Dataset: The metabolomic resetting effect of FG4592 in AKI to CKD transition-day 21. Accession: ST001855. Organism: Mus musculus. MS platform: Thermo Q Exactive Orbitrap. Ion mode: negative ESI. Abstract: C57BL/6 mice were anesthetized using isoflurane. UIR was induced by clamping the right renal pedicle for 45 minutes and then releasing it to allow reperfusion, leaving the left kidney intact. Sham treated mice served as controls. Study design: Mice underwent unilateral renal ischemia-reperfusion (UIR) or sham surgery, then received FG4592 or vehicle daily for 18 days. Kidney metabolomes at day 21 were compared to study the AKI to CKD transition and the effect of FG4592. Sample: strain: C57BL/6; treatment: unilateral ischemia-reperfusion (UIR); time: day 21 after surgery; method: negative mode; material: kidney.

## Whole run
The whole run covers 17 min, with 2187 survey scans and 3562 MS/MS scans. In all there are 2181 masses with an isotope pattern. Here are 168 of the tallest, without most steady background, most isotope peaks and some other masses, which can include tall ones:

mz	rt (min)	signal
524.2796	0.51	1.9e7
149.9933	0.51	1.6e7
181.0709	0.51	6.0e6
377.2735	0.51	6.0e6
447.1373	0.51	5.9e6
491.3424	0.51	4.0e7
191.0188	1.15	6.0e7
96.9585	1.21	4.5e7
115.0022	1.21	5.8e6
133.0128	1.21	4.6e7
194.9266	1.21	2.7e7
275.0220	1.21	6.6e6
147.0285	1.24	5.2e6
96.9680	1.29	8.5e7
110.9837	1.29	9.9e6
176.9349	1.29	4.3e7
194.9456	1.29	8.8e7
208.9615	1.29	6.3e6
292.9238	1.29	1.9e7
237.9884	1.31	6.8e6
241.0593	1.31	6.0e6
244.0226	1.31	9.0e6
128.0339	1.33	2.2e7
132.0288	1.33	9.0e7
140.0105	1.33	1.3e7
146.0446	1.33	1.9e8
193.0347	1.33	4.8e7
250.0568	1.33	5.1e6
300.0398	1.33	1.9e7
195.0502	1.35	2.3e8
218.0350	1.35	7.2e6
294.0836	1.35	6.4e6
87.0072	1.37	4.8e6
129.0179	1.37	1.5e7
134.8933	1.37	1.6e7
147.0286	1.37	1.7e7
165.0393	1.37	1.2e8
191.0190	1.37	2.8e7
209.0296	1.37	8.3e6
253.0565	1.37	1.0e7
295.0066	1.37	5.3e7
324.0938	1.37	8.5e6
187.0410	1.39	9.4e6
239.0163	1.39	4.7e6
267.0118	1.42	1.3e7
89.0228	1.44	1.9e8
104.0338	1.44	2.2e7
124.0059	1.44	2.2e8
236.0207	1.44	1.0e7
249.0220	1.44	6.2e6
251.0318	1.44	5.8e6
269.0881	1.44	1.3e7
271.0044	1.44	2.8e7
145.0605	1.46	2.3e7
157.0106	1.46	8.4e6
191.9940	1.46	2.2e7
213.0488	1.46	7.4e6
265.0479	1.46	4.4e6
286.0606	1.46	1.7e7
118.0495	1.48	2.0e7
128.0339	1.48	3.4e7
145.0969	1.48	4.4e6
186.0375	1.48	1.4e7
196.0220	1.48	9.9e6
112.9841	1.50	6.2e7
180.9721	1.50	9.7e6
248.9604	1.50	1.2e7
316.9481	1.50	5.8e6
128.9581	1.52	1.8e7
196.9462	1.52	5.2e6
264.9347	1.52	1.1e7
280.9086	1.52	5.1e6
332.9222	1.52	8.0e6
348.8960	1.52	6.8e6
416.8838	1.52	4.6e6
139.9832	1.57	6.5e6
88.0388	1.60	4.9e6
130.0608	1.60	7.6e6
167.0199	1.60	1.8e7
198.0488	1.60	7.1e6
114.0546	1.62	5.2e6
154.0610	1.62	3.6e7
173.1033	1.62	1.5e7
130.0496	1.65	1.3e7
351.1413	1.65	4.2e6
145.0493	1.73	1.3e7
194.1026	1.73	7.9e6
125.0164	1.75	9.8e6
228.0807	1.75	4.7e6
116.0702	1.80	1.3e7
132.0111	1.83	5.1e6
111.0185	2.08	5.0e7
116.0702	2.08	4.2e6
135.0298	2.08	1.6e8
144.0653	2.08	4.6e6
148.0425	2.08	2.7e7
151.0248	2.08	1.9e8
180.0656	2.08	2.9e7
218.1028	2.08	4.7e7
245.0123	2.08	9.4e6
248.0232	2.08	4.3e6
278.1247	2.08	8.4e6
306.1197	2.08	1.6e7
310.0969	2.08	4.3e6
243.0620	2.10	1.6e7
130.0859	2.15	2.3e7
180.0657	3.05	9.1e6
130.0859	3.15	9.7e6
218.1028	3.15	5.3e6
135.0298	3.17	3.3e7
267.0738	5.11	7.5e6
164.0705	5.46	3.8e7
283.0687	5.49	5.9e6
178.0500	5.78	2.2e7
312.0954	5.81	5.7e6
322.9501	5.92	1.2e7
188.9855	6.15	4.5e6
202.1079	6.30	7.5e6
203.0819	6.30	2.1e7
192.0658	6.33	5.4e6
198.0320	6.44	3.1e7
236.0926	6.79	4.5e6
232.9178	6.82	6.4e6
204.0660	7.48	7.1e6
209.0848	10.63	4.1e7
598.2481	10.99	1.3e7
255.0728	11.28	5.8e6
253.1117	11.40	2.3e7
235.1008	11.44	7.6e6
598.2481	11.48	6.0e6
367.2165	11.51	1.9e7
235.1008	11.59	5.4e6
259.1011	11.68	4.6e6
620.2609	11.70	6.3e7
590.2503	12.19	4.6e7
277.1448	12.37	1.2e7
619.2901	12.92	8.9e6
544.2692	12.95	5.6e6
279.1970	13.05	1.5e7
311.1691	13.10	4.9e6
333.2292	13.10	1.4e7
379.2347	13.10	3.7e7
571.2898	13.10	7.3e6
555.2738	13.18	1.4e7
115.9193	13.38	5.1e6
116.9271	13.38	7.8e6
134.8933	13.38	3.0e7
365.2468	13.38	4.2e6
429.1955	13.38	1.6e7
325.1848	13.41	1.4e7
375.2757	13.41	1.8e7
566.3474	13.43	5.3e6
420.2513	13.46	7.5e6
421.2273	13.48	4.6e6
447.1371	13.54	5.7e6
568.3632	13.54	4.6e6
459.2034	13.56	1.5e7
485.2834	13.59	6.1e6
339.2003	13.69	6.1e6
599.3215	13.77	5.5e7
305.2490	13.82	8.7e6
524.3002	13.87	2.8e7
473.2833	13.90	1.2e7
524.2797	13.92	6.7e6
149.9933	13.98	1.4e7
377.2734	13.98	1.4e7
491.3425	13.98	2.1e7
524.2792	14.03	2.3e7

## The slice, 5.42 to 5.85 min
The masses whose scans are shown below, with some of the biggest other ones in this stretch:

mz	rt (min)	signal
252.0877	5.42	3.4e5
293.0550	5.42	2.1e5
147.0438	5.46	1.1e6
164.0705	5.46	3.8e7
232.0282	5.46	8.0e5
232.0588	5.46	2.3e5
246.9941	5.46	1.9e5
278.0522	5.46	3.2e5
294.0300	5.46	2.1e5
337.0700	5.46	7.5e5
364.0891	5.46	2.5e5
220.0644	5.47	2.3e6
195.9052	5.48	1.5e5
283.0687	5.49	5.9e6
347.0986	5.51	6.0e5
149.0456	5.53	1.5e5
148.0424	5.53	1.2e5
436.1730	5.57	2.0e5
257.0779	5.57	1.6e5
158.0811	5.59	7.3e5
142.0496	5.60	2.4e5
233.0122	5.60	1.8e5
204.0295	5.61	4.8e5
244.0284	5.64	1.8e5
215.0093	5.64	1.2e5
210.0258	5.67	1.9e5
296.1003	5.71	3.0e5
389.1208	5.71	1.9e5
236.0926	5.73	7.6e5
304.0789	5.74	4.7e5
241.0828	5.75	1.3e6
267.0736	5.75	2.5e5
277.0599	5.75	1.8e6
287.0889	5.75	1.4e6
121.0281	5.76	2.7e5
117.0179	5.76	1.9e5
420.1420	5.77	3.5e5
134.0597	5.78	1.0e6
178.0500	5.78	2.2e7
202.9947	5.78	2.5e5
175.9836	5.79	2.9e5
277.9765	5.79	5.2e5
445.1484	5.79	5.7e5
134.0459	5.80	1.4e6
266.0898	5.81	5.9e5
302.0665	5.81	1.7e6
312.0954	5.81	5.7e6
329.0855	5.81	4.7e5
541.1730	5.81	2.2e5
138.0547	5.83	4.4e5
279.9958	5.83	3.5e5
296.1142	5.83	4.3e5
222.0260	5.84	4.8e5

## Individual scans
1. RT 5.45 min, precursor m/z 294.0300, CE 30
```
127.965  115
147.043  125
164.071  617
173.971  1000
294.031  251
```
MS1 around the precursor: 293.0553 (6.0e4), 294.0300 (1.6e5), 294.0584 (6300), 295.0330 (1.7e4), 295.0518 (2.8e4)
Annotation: Ranked ion formulas (unconfirmed): C11H14Cl2NO4-, score 0.09.

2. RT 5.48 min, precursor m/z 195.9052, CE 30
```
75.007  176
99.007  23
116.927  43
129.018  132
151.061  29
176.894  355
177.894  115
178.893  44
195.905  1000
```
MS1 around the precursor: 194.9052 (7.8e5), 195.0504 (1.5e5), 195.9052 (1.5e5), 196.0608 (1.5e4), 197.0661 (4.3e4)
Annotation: Neutral losses: H2O to 177.894.

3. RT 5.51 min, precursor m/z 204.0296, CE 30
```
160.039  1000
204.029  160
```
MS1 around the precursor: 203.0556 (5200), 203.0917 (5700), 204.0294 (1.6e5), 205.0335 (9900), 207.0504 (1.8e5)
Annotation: [M-H]- of C10H7NO4; a weak lead is xanthurenic acid, O=C(O)c1cc(O)c2cccc(O)c2n1 or something close to it.
Structure candidates for C10H7NO4 [M-H]-, most likely first: 0.47 xanthurenic acid, O=C(O)c1cc(O)c2cccc(O)c2n1 | 0.53 other
Annotated peaks: 160.039 = C9H6NO2- | 204.029 = C10H6NO4- precursor

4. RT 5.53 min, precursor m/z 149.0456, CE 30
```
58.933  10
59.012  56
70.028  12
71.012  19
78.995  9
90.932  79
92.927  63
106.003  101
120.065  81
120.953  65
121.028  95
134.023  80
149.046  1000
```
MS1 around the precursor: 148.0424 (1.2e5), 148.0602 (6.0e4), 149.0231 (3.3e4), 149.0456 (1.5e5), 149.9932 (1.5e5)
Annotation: Ion formula probably C6H5N4O-.
Annotated peaks: 106.003 = C4N3O- | 149.046 = C6H5N4O- precursor

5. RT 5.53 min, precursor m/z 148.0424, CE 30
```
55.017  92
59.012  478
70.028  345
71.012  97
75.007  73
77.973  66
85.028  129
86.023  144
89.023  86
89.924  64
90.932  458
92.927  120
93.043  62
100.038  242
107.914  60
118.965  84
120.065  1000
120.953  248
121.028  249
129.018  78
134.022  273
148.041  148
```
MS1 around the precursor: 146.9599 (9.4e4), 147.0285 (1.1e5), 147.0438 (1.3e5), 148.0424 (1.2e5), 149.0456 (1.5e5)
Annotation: Neutral losses: CH4S to 100.038. Low-mass fragments fit 86.023 C3H4NO2-, 71.012 C3H3O2-, 70.028 C3H4NO-, 59.012 C2H3O2-, 55.017 C3H3O-.

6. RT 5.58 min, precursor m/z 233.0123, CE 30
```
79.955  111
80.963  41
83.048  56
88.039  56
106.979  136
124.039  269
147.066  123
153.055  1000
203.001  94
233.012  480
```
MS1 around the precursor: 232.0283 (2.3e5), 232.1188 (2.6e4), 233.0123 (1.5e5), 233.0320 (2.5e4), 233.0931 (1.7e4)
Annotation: Likely formula C8H10O6S ([M-H]-, ion C8H9O6S-). Class: Organic sulfuric acids and derivatives.
Structure candidates for C8H10O6S [M-H]-, most likely first: 0.12 Hydroxytyrosol 3'-sulfate, O=S(=O)(O)Oc1cc(CCO)ccc1O | 0.07 Hydroxy Tyrosol 4-Sulfate, O=S(=O)(O)Oc1ccc(CCO)cc1O | 0.04 2-(3,5-Dihydroxyphenyl)ethanol sulfate, O=S(=O)(O)Oc1cc(O)cc(CCO)c1 | 0.77 other
Annotated peaks: 80.963 = HO3S- | 83.048 = C5H7O- | 106.979 = C2H3O3S- | 153.055 = C8H9O3- | 203.001 = C7H7O5S- | 233.012 = C8H9O6S- precursor

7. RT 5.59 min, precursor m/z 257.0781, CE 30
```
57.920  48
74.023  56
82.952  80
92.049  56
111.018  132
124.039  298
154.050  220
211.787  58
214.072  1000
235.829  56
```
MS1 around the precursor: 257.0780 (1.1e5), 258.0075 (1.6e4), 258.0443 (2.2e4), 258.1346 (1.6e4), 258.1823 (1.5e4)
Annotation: Ion formula probably C10H13N2O6-.
Structure candidates for C10H14N2O6 [M-H]-, most likely first: 0.39 O=c1ccn(C2CC(O)C(O)C(CO)O2)c(=O)[nH]1 | 0.61 other
Annotated peaks: 74.023 = C2H4NO2- | 92.049 = C6H6N- | 111.018 = C4H3N2O2- | 124.039 = C6H6NO2- | 154.050 = C7H8NO3- | 214.072 = C9H12NO5-

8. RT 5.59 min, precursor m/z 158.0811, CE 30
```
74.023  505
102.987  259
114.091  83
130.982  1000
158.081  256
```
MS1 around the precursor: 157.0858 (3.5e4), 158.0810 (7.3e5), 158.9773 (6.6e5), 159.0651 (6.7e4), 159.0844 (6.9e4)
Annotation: Likely formula C7H13NO3 ([M-H]-, ion C7H12NO3-). Much of the strong signal is not assigned to this ion.

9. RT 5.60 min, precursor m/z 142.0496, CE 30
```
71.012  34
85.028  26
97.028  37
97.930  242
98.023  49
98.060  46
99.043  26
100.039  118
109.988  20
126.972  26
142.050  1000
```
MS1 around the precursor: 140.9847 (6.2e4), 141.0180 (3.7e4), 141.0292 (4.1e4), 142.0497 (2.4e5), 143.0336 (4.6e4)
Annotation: Ion formula probably C6H8NO3-.
Annotated peaks: 71.012 = C3H3O2- | 85.028 = C4H5O2- | 97.028 = C5H5O2- | 98.023 = C4H4NO2- | 98.060 = C5H8NO- | 99.043 = C5H7O2- | 100.039 = C4H6NO2- | 142.050 = C6H8NO3- precursor

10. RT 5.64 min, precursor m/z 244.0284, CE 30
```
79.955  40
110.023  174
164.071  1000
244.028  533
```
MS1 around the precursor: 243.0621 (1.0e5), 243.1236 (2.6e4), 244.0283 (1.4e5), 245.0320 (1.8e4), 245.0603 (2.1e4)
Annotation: Neutral losses: SO3 to 164.071. Ranked ion formulas (unconfirmed): C9H10NO5S-, score 0.83. The first would be C9H11NO5S as [M-H]-. If C9H10NO5S-: peaks explained: 164.071 C9H10NO2-, 110.023 C5H4NO2-.

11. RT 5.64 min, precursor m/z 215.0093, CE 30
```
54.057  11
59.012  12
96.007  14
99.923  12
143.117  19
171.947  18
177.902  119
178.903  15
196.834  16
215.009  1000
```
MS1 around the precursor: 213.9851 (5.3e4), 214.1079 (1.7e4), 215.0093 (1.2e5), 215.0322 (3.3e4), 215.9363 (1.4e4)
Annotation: Reads as inorganic or metal-containing ion.

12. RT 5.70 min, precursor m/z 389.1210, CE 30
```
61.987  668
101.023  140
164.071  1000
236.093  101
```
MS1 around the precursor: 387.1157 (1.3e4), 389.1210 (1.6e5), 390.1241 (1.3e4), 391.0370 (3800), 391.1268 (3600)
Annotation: Ranked ion formulas (unconfirmed): C15H21N2O10-, score 0.14.

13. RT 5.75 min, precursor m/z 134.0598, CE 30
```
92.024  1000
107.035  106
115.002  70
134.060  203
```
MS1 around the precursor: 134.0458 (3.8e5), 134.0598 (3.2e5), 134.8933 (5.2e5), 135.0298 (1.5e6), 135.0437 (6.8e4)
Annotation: Ion formula probably C8H8NO-. The spectrum may be mixed.

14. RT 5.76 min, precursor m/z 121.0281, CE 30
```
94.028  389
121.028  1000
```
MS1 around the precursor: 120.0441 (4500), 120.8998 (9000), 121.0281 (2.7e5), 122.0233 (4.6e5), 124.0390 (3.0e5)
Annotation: Ion formula probably C7H5O2-. A better scan would help confirm this.

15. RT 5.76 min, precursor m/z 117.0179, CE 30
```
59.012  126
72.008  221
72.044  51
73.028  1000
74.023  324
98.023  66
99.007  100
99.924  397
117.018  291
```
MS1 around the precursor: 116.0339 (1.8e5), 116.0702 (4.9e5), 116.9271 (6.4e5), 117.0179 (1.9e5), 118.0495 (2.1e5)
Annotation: Neutral losses: CO2 to 73.028. Low-mass fragments fit 73.028 C3H5O2-, 72.008 C2H2NO2-, 59.012 C2H3O2-. The spectrum may be mixed.

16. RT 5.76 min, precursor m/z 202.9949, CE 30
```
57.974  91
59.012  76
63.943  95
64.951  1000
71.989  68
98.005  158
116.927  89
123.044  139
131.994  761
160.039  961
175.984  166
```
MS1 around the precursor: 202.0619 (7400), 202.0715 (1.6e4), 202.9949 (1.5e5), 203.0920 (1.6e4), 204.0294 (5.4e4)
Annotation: Neutral losses: HCN to 175.984. Low-mass fragments fit 59.012 C2H3O2-.

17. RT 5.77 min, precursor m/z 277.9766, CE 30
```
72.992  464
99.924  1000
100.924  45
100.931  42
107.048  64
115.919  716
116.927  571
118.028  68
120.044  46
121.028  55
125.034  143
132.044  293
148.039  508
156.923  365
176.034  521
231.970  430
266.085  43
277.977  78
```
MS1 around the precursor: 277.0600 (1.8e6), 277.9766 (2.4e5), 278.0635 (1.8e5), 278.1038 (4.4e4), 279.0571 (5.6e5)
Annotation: Neutral losses: CH2O2 to 231.970. Low-mass fragments fit 72.992 C2HO3-. The spectrum may be mixed.

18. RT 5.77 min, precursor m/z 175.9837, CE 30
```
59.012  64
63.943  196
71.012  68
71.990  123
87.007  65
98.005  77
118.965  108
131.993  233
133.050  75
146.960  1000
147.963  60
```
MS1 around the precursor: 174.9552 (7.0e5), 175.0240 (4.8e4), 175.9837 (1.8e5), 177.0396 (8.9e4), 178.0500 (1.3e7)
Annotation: Neutral losses: CO2 to 131.993. Low-mass fragments fit 87.007 C3H3O3-, 71.012 C3H3O2-, 59.012 C2H3O2-.

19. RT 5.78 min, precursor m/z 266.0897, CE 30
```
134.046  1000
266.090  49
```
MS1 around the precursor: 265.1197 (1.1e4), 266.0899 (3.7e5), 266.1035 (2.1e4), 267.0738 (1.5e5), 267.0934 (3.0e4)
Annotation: Ion formula probably C10H12N5O4-. Another ion of the same compound would help confirm this.
Annotated peaks: 134.046 = C5H4N5- | 266.090 = C10H12N5O4- precursor

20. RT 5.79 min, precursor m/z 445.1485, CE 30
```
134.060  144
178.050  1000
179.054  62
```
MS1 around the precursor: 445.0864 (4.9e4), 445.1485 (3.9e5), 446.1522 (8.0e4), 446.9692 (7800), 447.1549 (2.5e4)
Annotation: Ranked ion formulas (unconfirmed): C18H25N2O11-, score 0.18.

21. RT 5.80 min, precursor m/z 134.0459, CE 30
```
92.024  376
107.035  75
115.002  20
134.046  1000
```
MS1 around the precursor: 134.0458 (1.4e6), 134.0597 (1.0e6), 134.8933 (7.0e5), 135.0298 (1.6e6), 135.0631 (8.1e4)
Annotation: Neutral losses: HCN to 107.035.

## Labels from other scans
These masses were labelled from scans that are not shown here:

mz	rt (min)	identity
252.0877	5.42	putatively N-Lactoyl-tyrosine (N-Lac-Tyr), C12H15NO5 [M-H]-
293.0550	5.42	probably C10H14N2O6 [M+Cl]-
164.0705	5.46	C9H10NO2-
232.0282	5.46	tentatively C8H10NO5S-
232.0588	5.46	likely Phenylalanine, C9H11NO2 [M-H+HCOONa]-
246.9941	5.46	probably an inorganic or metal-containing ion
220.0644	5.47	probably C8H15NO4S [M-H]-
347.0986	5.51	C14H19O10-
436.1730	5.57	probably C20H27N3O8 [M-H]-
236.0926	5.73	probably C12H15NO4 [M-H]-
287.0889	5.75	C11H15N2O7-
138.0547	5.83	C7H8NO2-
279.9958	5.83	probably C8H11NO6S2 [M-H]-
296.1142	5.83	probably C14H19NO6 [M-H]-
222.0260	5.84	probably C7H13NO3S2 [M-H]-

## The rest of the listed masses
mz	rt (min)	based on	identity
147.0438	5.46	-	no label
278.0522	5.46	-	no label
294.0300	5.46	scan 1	no label
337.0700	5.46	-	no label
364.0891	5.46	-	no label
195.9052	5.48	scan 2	no label
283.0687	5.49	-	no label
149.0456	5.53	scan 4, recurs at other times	tentatively C6H5N4O- (perhaps background, or a peak's tail)
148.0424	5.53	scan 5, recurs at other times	no label (perhaps background, or a peak's tail)
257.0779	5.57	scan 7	tentatively C10H13N2O6-
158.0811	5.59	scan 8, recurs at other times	probably C7H13NO3 [M-H]- (the spectrum may be mixed) (perhaps background, or a peak's tail)
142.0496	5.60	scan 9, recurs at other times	tentatively C6H8NO3- (perhaps background, or a peak's tail)
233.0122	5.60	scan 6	probably C8H10O6S [M-H]-
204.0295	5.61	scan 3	tentatively xanthurenic acid or an isomer, C10H7NO4 [M-H]-
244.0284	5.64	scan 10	no label
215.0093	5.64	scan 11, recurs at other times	probably an inorganic or metal-containing ion (perhaps background, or a peak's tail)
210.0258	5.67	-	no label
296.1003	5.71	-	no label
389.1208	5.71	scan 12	no label
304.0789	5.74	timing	probably [M-H+HCOONa]- of the molecule that gives 236.0926 (C12H15NO4)
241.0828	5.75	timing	probably [M-H]- of the molecule that gives 287.0889 (C10H14N2O5)
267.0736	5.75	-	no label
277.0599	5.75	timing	probably [M+Cl]- of the molecule that gives 287.0889 (C10H14N2O5)
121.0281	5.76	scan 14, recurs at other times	tentatively C7H5O2- (perhaps background, or a peak's tail)
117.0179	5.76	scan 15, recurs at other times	no label (perhaps background, or a peak's tail)
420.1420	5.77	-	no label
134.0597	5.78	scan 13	tentatively C8H8NO- (the spectrum may be mixed)
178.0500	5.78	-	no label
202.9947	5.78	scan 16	no label
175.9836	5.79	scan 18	no label
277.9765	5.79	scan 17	no label
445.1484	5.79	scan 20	no label
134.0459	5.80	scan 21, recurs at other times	no label (perhaps background, or a peak's tail)
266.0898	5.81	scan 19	tentatively C10H12N5O4-, which with 312.0954, 302.0665 and 329.0855 fits [M-H]- of C10H13N5O4
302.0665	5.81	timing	probably [M+Cl]- of the molecule that gives 266.0898 (tentatively C10H13N5O4)
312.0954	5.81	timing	probably [M+HCOO]- of the molecule that gives 266.0898 (tentatively C10H13N5O4)
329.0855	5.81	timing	probably [M+NO3]- of the molecule that gives 266.0898 (tentatively C10H13N5O4)
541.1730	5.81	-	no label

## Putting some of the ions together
- At 5.73 min, 2 masses probably come from one molecule, C12H15NO4: 236.0926 [M-H]- and 304.0789 [M-H+HCOONa]-.
- At 5.75 min, 3 masses probably come from one molecule, C10H14N2O5: 287.0889 [M+HCOO]-, 241.0828 [M-H]- and 277.0599 [M+Cl]-.
- At 5.81 min, 4 masses probably come from one molecule, C10H13N5O4: 266.0898 [M-H]-, 312.0954 [M+HCOO]-, 302.0665 [M+Cl]- and 329.0855 [M+NO3]-.